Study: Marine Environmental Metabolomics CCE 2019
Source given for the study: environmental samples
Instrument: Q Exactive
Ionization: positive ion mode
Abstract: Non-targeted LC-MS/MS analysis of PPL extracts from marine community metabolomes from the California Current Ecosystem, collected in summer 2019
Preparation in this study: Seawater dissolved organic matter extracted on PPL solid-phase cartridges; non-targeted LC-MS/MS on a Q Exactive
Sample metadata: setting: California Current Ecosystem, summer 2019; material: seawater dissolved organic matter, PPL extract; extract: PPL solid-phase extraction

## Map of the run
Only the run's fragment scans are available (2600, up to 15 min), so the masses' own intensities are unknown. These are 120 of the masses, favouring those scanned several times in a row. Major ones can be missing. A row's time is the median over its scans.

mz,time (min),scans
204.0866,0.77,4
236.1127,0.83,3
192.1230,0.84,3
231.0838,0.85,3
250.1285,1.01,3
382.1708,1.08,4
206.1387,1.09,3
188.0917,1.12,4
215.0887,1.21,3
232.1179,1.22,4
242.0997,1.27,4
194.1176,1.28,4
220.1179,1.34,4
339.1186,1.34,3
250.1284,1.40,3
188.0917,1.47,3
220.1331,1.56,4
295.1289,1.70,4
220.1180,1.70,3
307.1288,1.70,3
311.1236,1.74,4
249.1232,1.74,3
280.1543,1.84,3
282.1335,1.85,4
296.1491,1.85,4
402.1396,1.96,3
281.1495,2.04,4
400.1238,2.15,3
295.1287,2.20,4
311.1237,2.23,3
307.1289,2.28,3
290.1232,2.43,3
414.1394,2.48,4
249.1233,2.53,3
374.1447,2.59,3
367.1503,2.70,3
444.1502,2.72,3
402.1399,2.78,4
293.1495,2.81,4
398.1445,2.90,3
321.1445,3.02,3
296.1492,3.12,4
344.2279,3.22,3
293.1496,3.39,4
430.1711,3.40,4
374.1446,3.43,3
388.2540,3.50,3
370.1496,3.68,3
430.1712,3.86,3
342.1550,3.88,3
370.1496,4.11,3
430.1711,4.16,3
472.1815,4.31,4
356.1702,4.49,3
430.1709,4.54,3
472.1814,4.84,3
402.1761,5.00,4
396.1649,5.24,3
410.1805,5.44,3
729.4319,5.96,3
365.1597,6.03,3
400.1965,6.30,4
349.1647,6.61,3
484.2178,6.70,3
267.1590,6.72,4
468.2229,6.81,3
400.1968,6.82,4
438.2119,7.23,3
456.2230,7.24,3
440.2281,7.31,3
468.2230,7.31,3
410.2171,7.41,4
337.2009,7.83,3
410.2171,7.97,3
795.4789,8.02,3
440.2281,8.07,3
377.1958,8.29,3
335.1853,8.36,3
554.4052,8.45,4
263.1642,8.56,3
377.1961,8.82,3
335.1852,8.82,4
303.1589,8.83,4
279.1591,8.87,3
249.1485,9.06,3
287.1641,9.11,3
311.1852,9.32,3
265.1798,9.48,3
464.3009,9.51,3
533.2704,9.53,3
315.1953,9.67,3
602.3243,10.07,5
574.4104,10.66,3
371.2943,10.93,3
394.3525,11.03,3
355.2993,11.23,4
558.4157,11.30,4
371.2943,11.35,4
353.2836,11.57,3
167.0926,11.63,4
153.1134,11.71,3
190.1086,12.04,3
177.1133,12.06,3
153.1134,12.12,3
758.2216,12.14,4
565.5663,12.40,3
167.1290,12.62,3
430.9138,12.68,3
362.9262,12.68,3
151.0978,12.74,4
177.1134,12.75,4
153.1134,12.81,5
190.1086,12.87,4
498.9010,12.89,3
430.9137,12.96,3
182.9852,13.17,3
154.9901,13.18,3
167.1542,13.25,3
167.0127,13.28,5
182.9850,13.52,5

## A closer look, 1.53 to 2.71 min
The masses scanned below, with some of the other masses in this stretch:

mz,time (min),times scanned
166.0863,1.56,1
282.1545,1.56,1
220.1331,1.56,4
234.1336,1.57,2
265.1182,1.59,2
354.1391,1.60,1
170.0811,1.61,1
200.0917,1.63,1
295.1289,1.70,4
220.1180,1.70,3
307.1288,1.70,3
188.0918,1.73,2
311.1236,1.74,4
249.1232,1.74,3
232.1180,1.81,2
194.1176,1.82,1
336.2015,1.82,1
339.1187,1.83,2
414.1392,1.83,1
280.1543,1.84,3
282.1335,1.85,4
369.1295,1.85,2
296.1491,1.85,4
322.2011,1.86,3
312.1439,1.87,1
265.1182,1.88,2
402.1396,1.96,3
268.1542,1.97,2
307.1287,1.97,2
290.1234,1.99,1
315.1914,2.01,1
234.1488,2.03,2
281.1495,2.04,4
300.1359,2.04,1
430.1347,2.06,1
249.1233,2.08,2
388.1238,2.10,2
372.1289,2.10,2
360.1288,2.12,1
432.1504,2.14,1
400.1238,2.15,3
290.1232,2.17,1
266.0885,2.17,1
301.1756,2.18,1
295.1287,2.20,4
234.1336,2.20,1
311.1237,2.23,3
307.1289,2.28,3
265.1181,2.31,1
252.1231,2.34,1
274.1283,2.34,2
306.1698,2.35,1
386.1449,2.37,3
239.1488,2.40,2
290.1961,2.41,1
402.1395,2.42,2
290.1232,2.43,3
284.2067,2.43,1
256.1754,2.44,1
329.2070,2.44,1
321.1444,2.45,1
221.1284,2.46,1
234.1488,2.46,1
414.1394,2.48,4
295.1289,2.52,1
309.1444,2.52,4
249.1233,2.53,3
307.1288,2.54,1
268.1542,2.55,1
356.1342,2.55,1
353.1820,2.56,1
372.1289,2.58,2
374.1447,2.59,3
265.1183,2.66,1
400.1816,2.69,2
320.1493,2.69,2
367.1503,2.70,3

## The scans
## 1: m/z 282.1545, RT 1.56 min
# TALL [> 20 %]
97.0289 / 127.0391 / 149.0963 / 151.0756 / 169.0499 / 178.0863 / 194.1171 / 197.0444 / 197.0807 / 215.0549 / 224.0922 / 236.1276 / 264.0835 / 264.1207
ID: Tentative composition C11H24NO7+. A better scan would help confirm this.

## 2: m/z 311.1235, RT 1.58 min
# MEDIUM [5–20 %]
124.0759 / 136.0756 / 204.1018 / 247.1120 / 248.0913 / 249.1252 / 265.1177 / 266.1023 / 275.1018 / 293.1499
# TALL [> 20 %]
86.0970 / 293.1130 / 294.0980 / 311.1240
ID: C14H19N2O6+; most likely C14H18N2O6 as [M+H]+. No structure assigned.
Fragment ions:
- 86.0970 = C5H12N+
- 124.0759 = C7H10NO+
- 136.0756 = C8H10NO+
- 204.1018 = C12H14NO2+
- 266.1023 = C13H16NO5+
- 293.1130 = C14H17N2O5+
- 294.0980 = C14H16NO6+
- 311.1240 = C14H19N2O6+ precursor

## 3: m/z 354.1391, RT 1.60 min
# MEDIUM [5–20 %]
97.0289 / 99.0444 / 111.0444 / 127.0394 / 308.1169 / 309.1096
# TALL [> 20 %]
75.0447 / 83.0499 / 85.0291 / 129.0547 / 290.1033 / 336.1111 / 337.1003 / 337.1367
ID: Tentative composition C13H24NO10+.
Ranked candidates for C13H20O10 [M+NH4]+:
- COC1OC(C)C(O)C(O)C1OC1OC(C(=O)O)=CC(O)C1O (0.15)
- Hexenuronic acid, COC1COC(OC)C(OC2OC(C(=O)O)=CC(O)C2O)C1O (0.07)
- not listed (0.78)
Fragment ions:
- 75.0447 = C3H7O2+
- 83.0499 = C5H7O+
- 85.0291 = C4H5O2+
- 97.0289 = C5H5O2+
- 99.0444 = C5H7O2+
- 111.0444 = C6H7O2+
- 127.0394 = C6H7O3+
- 129.0547 = C6H9O3+

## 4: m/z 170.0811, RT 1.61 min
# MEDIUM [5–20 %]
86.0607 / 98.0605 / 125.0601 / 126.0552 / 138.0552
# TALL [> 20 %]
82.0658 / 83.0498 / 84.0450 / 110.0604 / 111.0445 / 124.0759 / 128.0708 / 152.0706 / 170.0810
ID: Ion formula C8H12NO3+; adduct and structure open.
Fragment ions:
- 82.0658 = C5H8N+
- 83.0498 = C5H7O+
- 84.0450 = C4H6NO+
- 86.0607 = C4H8NO+
- 98.0605 = C5H8NO+
- 110.0604 = C6H8NO+
- 111.0445 = C6H7O2+
- 124.0759 = C7H10NO+
- 125.0601 = C7H9O2+
- 126.0552 = C6H8NO2+
- 128.0708 = C6H10NO2+
- 138.0552 = C7H8NO2+
- 152.0706 = C8H10NO2+
- 170.0810 = C8H12NO3+ precursor

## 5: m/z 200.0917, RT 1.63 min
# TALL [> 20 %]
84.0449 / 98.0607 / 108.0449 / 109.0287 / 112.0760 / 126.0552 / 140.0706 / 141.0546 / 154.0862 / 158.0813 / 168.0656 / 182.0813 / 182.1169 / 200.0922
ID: Ion formula C9H14NO4+; adduct and structure open.
Fragment ions:
- 84.0449 = C4H6NO+
- 98.0607 = C5H8NO+
- 108.0449 = C6H6NO+
- 109.0287 = C6H5O2+
- 112.0760 = C6H10NO+
- 126.0552 = C6H8NO2+
- 140.0706 = C7H10NO2+
- 141.0546 = C7H9O3+
- 154.0862 = C8H12NO2+
- 158.0813 = C7H12NO3+
- 168.0656 = C8H10NO3+
- 182.0813 = C9H12NO3+
- 200.0922 = C9H14NO4+ precursor

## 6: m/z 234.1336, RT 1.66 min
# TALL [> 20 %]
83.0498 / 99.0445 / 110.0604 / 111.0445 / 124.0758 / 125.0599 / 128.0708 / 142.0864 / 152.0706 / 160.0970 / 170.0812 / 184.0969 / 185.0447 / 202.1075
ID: Tentatively N-(4-hydroxy-2,5-dimethoxy-6-methyloxan-3-yl)acetamide, COC1OC(C)C(OC)C(O)C1NC(C)=O or a related isomer (C10H19NO5, [M+H]+). Likely class: Organooxygen compounds.
Fragment ions:
- 83.0498 = C5H7O+
- 99.0445 = C5H7O2+
- 110.0604 = C6H8NO+
- 111.0445 = C6H7O2+
- 124.0758 = C7H10NO+
- 125.0599 = C7H9O2+
- 128.0708 = C6H10NO2+
- 142.0864 = C7H12NO2+
- 152.0706 = C8H10NO2+
- 160.0970 = C7H14NO3+
- 170.0812 = C8H12NO3+
- 184.0969 = C9H14NO3+
- 202.1075 = C9H16NO4+

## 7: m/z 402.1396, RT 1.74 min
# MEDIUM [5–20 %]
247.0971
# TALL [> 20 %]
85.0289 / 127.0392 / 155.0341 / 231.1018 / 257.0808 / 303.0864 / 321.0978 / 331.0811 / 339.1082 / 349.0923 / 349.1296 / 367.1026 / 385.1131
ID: C17H24NO10+; most likely C17H20O10 as [M+NH4]+. No structure assigned.
Fragment ions:
- 85.0289 = C4H5O2+
- 127.0392 = C6H7O3+
- 155.0341 = C7H7O4+
- 231.1018 = C14H15O3+
- 247.0971 = C14H15O4+
- 257.0808 = C15H13O4+
- 303.0864 = C16H15O6+
- 321.0978 = C16H17O7+
- 331.0811 = C17H15O7+
- 339.1082 = C16H19O8+
- 349.0923 = C17H17O8+
- 367.1026 = C17H19O9+
- 385.1131 = C17H21O10+

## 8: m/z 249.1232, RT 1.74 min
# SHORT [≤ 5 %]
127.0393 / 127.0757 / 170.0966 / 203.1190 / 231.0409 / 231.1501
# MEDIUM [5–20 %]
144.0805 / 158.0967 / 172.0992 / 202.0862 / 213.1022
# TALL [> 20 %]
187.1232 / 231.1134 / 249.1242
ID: Ion formula C13H17N2O3+; adduct and structure open.
Fragment ions:
- 127.0393 = C6H7O3+
- 127.0757 = C7H11O2+
- 144.0805 = C10H10N+
- 158.0967 = C11H12N+
- 170.0966 = C12H12N+
- 172.0992 = C11H12N2+•
- 187.1232 = C12H15N2+
- 202.0862 = C12H12NO2+
- 203.1190 = C12H15N2O+
- 213.1022 = C13H13N2O+
- 231.1134 = C13H15N2O2+
- 249.1242 = C13H17N2O3+ precursor

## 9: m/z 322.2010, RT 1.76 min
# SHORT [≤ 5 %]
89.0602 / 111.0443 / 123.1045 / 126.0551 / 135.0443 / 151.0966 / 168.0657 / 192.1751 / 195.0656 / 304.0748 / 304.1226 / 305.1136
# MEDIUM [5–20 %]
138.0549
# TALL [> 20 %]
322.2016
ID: Ion formula C18H28NO4+; adduct and structure open.
Fragment ions:
- 111.0443 = C6H7O2+
- 126.0551 = C6H8NO2+
- 135.0443 = C8H7O2+
- 138.0549 = C7H8NO2+
- 151.0966 = C6H15O4+
- 168.0657 = C8H10NO3+
- 192.1751 = C13H22N+
- 195.0656 = C10H11O4+
- 322.2016 = C18H28NO4+ precursor

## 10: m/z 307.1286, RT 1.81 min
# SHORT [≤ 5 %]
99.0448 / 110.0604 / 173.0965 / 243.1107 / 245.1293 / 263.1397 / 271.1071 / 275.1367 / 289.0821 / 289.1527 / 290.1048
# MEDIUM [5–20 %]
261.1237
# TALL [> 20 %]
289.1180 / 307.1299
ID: Ion formula C15H19N2O5+; adduct and structure open.
Fragment ions:
- 99.0448 = C5H7O2+
- 110.0604 = C6H8NO+
- 173.0965 = C12H13O+
- 243.1107 = C11H17NO5+•
- 245.1293 = C14H17N2O2+
- 261.1237 = C14H17N2O3+
- 263.1397 = C14H19N2O3+
- 289.1180 = C15H17N2O4+
- 307.1299 = C15H19N2O5+ precursor

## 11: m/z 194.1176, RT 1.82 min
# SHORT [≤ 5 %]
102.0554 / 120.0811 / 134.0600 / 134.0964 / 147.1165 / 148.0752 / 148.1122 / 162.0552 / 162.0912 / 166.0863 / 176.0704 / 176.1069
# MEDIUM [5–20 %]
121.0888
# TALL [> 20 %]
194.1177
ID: Ion formula C11H16NO2+; adduct and structure open.
Fragment ions:
- 102.0554 = C4H8NO2+
- 120.0811 = C8H10N+
- 121.0888 = C8H11N+•
- 134.0600 = C8H8NO+
- 134.0964 = C9H12N+
- 148.0752 = C9H10NO+
- 148.1122 = C10H14N+
- 162.0912 = C10H12NO+
- 166.0863 = C9H12NO2+
- 176.1069 = C11H14NO+
- 194.1177 = C11H16NO2+ precursor

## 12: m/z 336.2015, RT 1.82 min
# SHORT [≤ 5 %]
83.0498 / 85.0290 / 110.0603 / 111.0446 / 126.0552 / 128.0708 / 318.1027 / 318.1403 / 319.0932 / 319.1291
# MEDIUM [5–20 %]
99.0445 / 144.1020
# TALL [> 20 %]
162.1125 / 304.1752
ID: C15H30NO7+; most likely C15H29NO7 as [M+H]+. No structure assigned.
Fragment ions:
- 99.0445 = C5H7O2+
- 110.0603 = C6H8NO+
- 144.1020 = C7H14NO2+
- 162.1125 = C7H16NO3+
- 304.1752 = C14H26NO6+

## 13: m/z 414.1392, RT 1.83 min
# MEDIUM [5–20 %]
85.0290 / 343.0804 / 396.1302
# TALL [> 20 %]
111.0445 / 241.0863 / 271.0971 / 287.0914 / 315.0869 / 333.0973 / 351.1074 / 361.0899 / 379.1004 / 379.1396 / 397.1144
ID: C18H24NO10+; most likely C18H20O10 as [M+NH4]+. No structure assigned.
Fragment ions:
- 85.0290 = C4H5O2+
- 111.0445 = C6H7O2+
- 241.0863 = C15H13O3+
- 271.0971 = C16H15O4+
- 287.0914 = C16H15O5+
- 315.0869 = C17H15O6+
- 333.0973 = C17H17O7+
- 351.1074 = C17H19O8+
- 396.1302 = C18H22NO9+
- 397.1144 = C18H21O10+

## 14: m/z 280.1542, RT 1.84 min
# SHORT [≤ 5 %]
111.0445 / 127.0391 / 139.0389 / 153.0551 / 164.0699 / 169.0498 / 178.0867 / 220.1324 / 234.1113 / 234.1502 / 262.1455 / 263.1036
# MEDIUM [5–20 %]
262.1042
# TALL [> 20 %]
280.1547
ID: Ion formula C15H22NO4+; adduct and structure open.
Fragment ions:
- 111.0445 = C6H7O2+
- 127.0391 = C6H7O3+
- 139.0389 = C7H7O3+
- 153.0551 = C8H9O3+
- 169.0498 = C8H9O4+
- 178.0867 = C10H12NO2+
- 234.1502 = C14H20NO2+
- 280.1547 = C15H22NO4+ precursor

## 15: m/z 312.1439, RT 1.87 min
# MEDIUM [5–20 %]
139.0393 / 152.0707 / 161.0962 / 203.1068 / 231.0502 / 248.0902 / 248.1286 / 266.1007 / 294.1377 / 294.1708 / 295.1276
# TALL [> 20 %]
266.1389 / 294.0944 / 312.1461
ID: Tentatively Domoic acid, CC(=CC=CC(C)C(=O)O)C1CNC(C(=O)O)C1CC(=O)O or a related isomer (C15H21NO6, [M+H]+).
Ranked candidates for C15H21NO6 [M+H]+:
- Domoic acid, CC(=CC=CC(C)C(=O)O)C1CNC(C(=O)O)C1CC(=O)O (0.35)
- not listed (0.65)
Fragment ions:
- 139.0393 = C7H7O3+
- 152.0707 = C8H10NO2+
- 161.0962 = C11H13O+
- 203.1068 = C13H15O2+
- 248.1286 = C14H18NO3+
- 266.1389 = C14H20NO4+
- 312.1461 = C15H22NO6+ precursor

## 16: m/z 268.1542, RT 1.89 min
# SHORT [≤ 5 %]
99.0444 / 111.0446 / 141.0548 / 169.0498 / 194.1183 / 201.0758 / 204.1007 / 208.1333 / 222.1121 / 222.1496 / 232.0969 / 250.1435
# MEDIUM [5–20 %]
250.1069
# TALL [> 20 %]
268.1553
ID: Losses from the precursor: H2O to 250.1435, CH2O2 to 222.1496, C2H6O to 222.1121, C2H4O2 to 208.1333. Low-mass fragments fit 169.0498 C8H9O4+, 141.0548 C7H9O3+, 111.0446 C6H7O2+, 99.0444 C5H7O2+. No confident formula. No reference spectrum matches.

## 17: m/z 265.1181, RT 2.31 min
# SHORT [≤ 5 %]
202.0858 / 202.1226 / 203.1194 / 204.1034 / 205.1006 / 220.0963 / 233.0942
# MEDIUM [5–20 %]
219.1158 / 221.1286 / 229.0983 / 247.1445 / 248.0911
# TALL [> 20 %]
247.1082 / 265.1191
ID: Ion formula C13H17N2O4+; adduct and structure open.
Fragment ions:
- 202.0858 = C12H12NO2+
- 221.1286 = C12H17N2O2+
- 229.0983 = C13H13N2O2+
- 247.1082 = C13H15N2O3+
- 265.1191 = C13H17N2O4+ precursor

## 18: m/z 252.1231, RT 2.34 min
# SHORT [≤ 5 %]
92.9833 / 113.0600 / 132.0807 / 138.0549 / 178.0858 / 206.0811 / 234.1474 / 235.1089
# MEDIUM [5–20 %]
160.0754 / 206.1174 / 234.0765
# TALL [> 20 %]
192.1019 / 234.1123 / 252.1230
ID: C13H18NO4+; most likely C13H17NO4 as [M+H]+. No structure assigned.
Fragment ions:
- 113.0600 = C6H9O2+
- 132.0807 = C9H10N+
- 138.0549 = C7H8NO2+
- 160.0754 = C10H10NO+
- 178.0858 = C10H12NO2+
- 192.1019 = C11H14NO2+
- 206.0811 = C11H12NO3+
- 206.1174 = C12H16NO2+
- 234.1123 = C13H16NO3+
- 252.1230 = C13H18NO4+ precursor

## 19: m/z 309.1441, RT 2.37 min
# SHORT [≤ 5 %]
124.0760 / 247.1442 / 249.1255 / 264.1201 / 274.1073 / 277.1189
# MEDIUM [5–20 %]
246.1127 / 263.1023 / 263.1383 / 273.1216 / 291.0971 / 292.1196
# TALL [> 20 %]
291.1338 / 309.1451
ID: Ion formula C15H21N2O5+; adduct and structure open.
Fragment ions:
- 124.0760 = C7H10NO+
- 246.1127 = C14H16NO3+
- 247.1442 = C14H19N2O2+
- 263.1023 = C13H15N2O4+
- 274.1073 = C15H16NO4+
- 277.1189 = C14H17N2O4+
- 291.1338 = C15H19N2O4+
- 292.1196 = C15H18NO5+
- 309.1451 = C15H21N2O5+ precursor

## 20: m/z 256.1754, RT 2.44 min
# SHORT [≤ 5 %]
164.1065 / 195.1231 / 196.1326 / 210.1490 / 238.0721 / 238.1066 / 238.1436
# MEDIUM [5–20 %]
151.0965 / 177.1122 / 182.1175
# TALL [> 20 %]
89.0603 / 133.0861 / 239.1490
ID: pentaethylene glycol, OCCOCCOCCOCCOCCO; C10H22O6, [M+NH4]+. No standard was run. Likely class: Organooxygen compounds.
Ranked candidates for C10H22O6 [M+NH4]+:
- pentaethylene glycol, OCCOCCOCCOCCOCCO (0.91)
- not listed (0.09)
Fragment ions:
- 89.0603 = C4H9O2+ (piece *CCOCCO)
- 151.0965 = C6H15O4+ (piece *OCCOCCOCCO)
- 177.1122 = C8H17O4+ (piece *CCOCCOCCOCCO)
- 195.1231 = C8H19O5+ (piece *OCCOCCOCCOCCO)
- 239.1490 = C10H23O6+

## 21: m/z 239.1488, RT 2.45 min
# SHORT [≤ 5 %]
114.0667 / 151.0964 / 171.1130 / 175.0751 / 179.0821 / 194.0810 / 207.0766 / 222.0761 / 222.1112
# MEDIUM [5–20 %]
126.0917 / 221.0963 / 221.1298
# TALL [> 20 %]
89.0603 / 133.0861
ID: Comes out with scan 20, and together they fit one molecule, C10H22O6, as [M+NH4]+ there and [M+H]+ here. The ion is then C10H23O6+.
Fragment ions:
- 89.0603 = C4H9O2+

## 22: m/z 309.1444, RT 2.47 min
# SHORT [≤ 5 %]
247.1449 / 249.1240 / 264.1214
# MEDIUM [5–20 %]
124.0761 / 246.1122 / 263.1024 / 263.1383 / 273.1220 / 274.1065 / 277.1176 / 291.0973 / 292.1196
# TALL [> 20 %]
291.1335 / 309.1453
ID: Ion formula C15H21N2O5+; adduct and structure open.
Fragment ions:
- 124.0761 = C7H10NO+
- 246.1122 = C14H16NO3+
- 247.1449 = C14H19N2O2+
- 249.1240 = C13H17N2O3+
- 263.1024 = C13H15N2O4+
- 291.1335 = C15H19N2O4+
- 292.1196 = C15H18NO5+
- 309.1453 = C15H21N2O5+ precursor

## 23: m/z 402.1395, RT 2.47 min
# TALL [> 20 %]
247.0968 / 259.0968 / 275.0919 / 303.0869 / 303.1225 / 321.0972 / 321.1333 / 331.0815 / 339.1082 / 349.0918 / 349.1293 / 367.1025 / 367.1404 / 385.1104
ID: C17H24NO10+; most likely C17H20O10 as [M+NH4]+. No structure assigned.
Fragment ions:
- 247.0968 = C14H15O4+
- 259.0968 = C15H15O4+
- 275.0919 = C15H15O5+
- 303.0869 = C16H15O6+
- 321.0972 = C16H17O7+
- 331.0815 = C17H15O7+
- 339.1082 = C16H19O8+
- 349.0918 = C17H17O8+
- 367.1025 = C17H19O9+

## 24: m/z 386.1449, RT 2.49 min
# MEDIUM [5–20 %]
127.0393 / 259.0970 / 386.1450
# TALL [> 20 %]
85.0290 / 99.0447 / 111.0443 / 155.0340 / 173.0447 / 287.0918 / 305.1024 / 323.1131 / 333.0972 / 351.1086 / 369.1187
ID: Ion formula C17H24NO9+; adduct and structure open.
Fragment ions:
- 85.0290 = C4H5O2+
- 99.0447 = C5H7O2+
- 111.0443 = C6H7O2+
- 127.0393 = C6H7O3+
- 155.0340 = C7H7O4+
- 173.0447 = C7H9O5+
- 259.0970 = C15H15O4+
- 287.0918 = C16H15O5+
- 305.1024 = C16H17O6+
- 323.1131 = C16H19O7+
- 333.0972 = C17H17O7+
- 351.1086 = C17H19O8+
- 369.1187 = C17H21O9+
- 386.1450 = C17H24NO9+ precursor

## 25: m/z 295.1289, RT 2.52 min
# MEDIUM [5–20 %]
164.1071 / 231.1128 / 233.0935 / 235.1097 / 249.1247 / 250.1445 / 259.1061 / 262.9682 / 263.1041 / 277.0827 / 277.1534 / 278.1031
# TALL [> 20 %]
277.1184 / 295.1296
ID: Ion formula C14H19N2O5+; adduct and structure open.
Fragment ions:
- 164.1071 = C10H14NO+
- 231.1128 = C13H15N2O2+
- 233.0935 = C12H13N2O3+
- 249.1247 = C13H17N2O3+
- 263.1041 = C13H15N2O4+
- 277.1184 = C14H17N2O4+
- 278.1031 = C14H16NO5+
- 295.1296 = C14H19N2O5+ precursor

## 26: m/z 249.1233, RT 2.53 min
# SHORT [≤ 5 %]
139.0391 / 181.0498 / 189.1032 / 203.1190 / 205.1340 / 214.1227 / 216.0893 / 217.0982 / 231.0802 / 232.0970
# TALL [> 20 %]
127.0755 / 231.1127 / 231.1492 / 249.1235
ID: Ion formula C13H17N2O3+; adduct and structure open.
Ranked candidates:
- CC(NCCc1c[nH]c2ccc(O)cc12)C(=O)O as [M+H]+ (0.05)
- jenamidine B, CC(=CC(C)O)C1=CC(=O)N2CCCC(=O)C2(O)N1 as [M+H-H2O]+ (0.04)
- Cc1c(CO)c2c(n1C)C(=O)C=C(N(C)C)C2=O as [M+H]+ (0.03)
- not listed (0.88)
Fragment ions:
- 127.0755 = C7H11O2+
- 139.0391 = C7H7O3+
- 189.1032 = C11H13N2O+
- 203.1190 = C12H15N2O+
- 205.1340 = C12H17N2O+
- 217.0982 = C12H13N2O2+
- 231.1127 = C13H15N2O2+
- 232.0970 = C13H14NO3+
- 249.1235 = C13H17N2O3+ precursor

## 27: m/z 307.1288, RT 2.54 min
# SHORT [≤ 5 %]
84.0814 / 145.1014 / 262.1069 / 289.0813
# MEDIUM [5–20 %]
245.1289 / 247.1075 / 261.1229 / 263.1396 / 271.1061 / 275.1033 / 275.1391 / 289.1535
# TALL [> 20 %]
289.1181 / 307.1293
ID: Ion formula C15H19N2O5+; adduct and structure open.
Fragment ions:
- 84.0814 = C5H10N+
- 245.1289 = C14H17N2O2+
- 247.1075 = C13H15N2O3+
- 263.1396 = C14H19N2O3+
- 275.1033 = C14H15N2O4+
- 289.1181 = C15H17N2O4+
- 307.1293 = C15H19N2O5+ precursor

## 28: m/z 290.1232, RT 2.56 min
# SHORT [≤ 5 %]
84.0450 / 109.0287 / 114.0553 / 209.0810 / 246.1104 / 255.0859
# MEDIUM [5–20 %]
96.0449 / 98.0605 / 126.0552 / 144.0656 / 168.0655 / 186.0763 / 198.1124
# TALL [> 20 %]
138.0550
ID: Ion formula C12H20NO7+; adduct and structure open. Likely class: Organooxygen compounds.
Fragment ions:
- 84.0450 = C4H6NO+
- 96.0449 = C5H6NO+
- 98.0605 = C5H8NO+
- 126.0552 = C6H8NO2+
- 138.0550 = C7H8NO2+
- 144.0656 = C6H10NO3+
- 168.0655 = C8H10NO3+
- 186.0763 = C8H12NO4+
- 198.1124 = C10H16NO3+

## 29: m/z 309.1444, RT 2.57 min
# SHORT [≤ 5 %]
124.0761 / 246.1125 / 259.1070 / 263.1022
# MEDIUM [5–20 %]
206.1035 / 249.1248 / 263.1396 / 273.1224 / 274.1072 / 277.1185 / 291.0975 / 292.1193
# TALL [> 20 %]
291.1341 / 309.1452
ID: Ion formula C15H21N2O5+; adduct and structure open.
Fragment ions:
- 124.0761 = C7H10NO+
- 206.1035 = C8H16NO5+
- 246.1125 = C14H16NO3+
- 249.1248 = C13H17N2O3+
- 263.1022 = C13H15N2O4+
- 263.1396 = C14H19N2O3+
- 274.1072 = C15H16NO4+
- 277.1185 = C14H17N2O4+
- 291.1341 = C15H19N2O4+
- 292.1193 = C15H18NO5+
- 309.1452 = C15H21N2O5+ precursor

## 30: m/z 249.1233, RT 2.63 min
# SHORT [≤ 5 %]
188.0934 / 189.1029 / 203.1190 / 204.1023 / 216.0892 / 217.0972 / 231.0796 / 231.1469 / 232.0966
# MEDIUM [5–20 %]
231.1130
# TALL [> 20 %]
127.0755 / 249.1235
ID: Ion formula C13H17N2O3+; adduct and structure open.
Fragment ions:
- 127.0755 = C7H11O2+
- 189.1029 = C11H13N2O+
- 203.1190 = C12H15N2O+
- 231.1130 = C13H15N2O2+
- 249.1235 = C13H17N2O3+ precursor

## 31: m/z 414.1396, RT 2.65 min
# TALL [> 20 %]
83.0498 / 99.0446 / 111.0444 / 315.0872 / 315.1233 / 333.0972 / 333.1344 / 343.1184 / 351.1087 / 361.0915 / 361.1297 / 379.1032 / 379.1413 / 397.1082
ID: C18H24NO10+; most likely C18H20O10 as [M+NH4]+. No structure assigned.
Fragment ions:
- 83.0498 = C5H7O+
- 99.0446 = C5H7O2+
- 111.0444 = C6H7O2+
- 315.0872 = C17H15O6+
- 333.0972 = C17H17O7+
- 351.1087 = C17H19O8+
- 361.0915 = C18H17O8+
- 379.1032 = C18H19O9+

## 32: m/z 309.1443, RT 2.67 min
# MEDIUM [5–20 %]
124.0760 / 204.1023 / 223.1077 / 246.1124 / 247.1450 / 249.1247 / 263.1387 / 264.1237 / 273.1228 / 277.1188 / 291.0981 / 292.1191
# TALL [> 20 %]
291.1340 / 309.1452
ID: Ion formula C15H21N2O5+; adduct and structure open.
Fragment ions:
- 124.0760 = C7H10NO+
- 204.1023 = C12H14NO2+
- 223.1077 = C11H15N2O3+
- 246.1124 = C14H16NO3+
- 247.1450 = C14H19N2O2+
- 249.1247 = C13H17N2O3+
- 263.1387 = C14H19N2O3+
- 264.1237 = C14H18NO4+
- 277.1188 = C14H17N2O4+
- 291.1340 = C15H19N2O4+
- 292.1191 = C15H18NO5+
- 309.1452 = C15H21N2O5+ precursor

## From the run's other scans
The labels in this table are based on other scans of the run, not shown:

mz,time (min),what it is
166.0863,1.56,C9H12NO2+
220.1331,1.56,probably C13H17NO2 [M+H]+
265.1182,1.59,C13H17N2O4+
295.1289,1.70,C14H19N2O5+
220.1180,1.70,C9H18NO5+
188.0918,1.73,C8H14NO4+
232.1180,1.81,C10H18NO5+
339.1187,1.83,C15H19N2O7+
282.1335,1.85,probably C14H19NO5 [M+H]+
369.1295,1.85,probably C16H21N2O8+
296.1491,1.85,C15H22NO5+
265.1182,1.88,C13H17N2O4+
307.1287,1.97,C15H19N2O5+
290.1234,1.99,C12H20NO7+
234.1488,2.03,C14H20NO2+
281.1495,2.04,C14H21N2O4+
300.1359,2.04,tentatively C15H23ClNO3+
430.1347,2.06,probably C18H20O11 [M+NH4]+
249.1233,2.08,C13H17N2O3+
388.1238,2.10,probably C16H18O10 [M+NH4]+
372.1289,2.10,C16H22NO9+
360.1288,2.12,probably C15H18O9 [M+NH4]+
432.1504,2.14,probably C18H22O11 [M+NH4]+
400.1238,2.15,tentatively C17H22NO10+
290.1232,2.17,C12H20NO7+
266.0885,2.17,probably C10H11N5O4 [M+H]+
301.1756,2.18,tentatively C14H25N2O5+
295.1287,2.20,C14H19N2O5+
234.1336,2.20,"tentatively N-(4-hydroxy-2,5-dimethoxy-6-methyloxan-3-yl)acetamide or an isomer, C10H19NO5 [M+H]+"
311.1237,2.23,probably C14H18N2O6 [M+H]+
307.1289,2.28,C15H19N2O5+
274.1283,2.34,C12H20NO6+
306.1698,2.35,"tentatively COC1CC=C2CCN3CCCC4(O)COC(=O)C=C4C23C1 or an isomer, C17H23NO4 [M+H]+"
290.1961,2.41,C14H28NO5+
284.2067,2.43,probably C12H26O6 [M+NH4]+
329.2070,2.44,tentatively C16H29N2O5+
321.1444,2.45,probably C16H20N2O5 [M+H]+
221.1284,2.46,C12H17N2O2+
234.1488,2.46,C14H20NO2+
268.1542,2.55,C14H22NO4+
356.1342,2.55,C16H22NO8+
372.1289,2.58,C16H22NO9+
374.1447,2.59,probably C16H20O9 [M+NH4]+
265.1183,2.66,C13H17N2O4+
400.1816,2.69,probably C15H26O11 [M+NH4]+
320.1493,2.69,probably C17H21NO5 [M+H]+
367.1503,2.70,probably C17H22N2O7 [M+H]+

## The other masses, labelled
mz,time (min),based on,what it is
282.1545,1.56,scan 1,tentatively C11H24NO7+
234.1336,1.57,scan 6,"tentatively N-(4-hydroxy-2,5-dimethoxy-6-methyloxan-3-yl)acetamide or an isomer, C10H19NO5 [M+H]+"
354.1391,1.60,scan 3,tentatively C13H24NO10+
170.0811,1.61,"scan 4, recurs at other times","C8H12NO3+ (perhaps background, or a peak's tail)"
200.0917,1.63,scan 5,C9H14NO4+
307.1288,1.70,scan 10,C15H19N2O5+
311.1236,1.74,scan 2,probably C14H18N2O6 [M+H]+
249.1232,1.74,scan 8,C13H17N2O3+
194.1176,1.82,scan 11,C11H16NO2+
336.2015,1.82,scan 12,probably C15H29NO7 [M+H]+
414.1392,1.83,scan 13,probably C18H20O10 [M+NH4]+
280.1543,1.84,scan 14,C15H22NO4+
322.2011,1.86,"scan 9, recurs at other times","C18H28NO4+ (perhaps background, or a peak's tail)"
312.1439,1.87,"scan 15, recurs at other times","tentatively Domoic acid or an isomer, C15H21NO6 [M+H]+ (perhaps background, or a peak's tail)"
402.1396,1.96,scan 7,probably C17H20O10 [M+NH4]+
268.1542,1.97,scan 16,unlabelled
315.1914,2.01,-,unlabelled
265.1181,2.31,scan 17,C13H17N2O4+
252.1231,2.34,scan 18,probably C13H17NO4 [M+H]+
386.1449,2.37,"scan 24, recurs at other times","C17H24NO9+ (perhaps background, or a peak's tail)"
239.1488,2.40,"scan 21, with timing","probably [M+H]+ of the molecule that gives 256.1754 (pentaethylene glycol), usually a lab contaminant"
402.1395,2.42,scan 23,probably C17H20O10 [M+NH4]+
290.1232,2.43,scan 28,C12H20NO7+
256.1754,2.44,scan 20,"pentaethylene glycol, C10H22O6 [M+NH4]+, usually a lab contaminant"
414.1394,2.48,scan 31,probably C18H20O10 [M+NH4]+
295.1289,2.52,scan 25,C14H19N2O5+
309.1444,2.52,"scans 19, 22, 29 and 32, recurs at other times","C15H21N2O5+ (perhaps background, or a peak's tail)"
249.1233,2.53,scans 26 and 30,C13H17N2O3+
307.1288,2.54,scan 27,C15H19N2O5+
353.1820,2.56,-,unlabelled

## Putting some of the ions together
- At 2.44 min, 2 masses probably come from one molecule, pentaethylene glycol (C10H22O6), usually a lab contaminant: 256.1754 [M+NH4]+ and 239.1488 [M+H]+.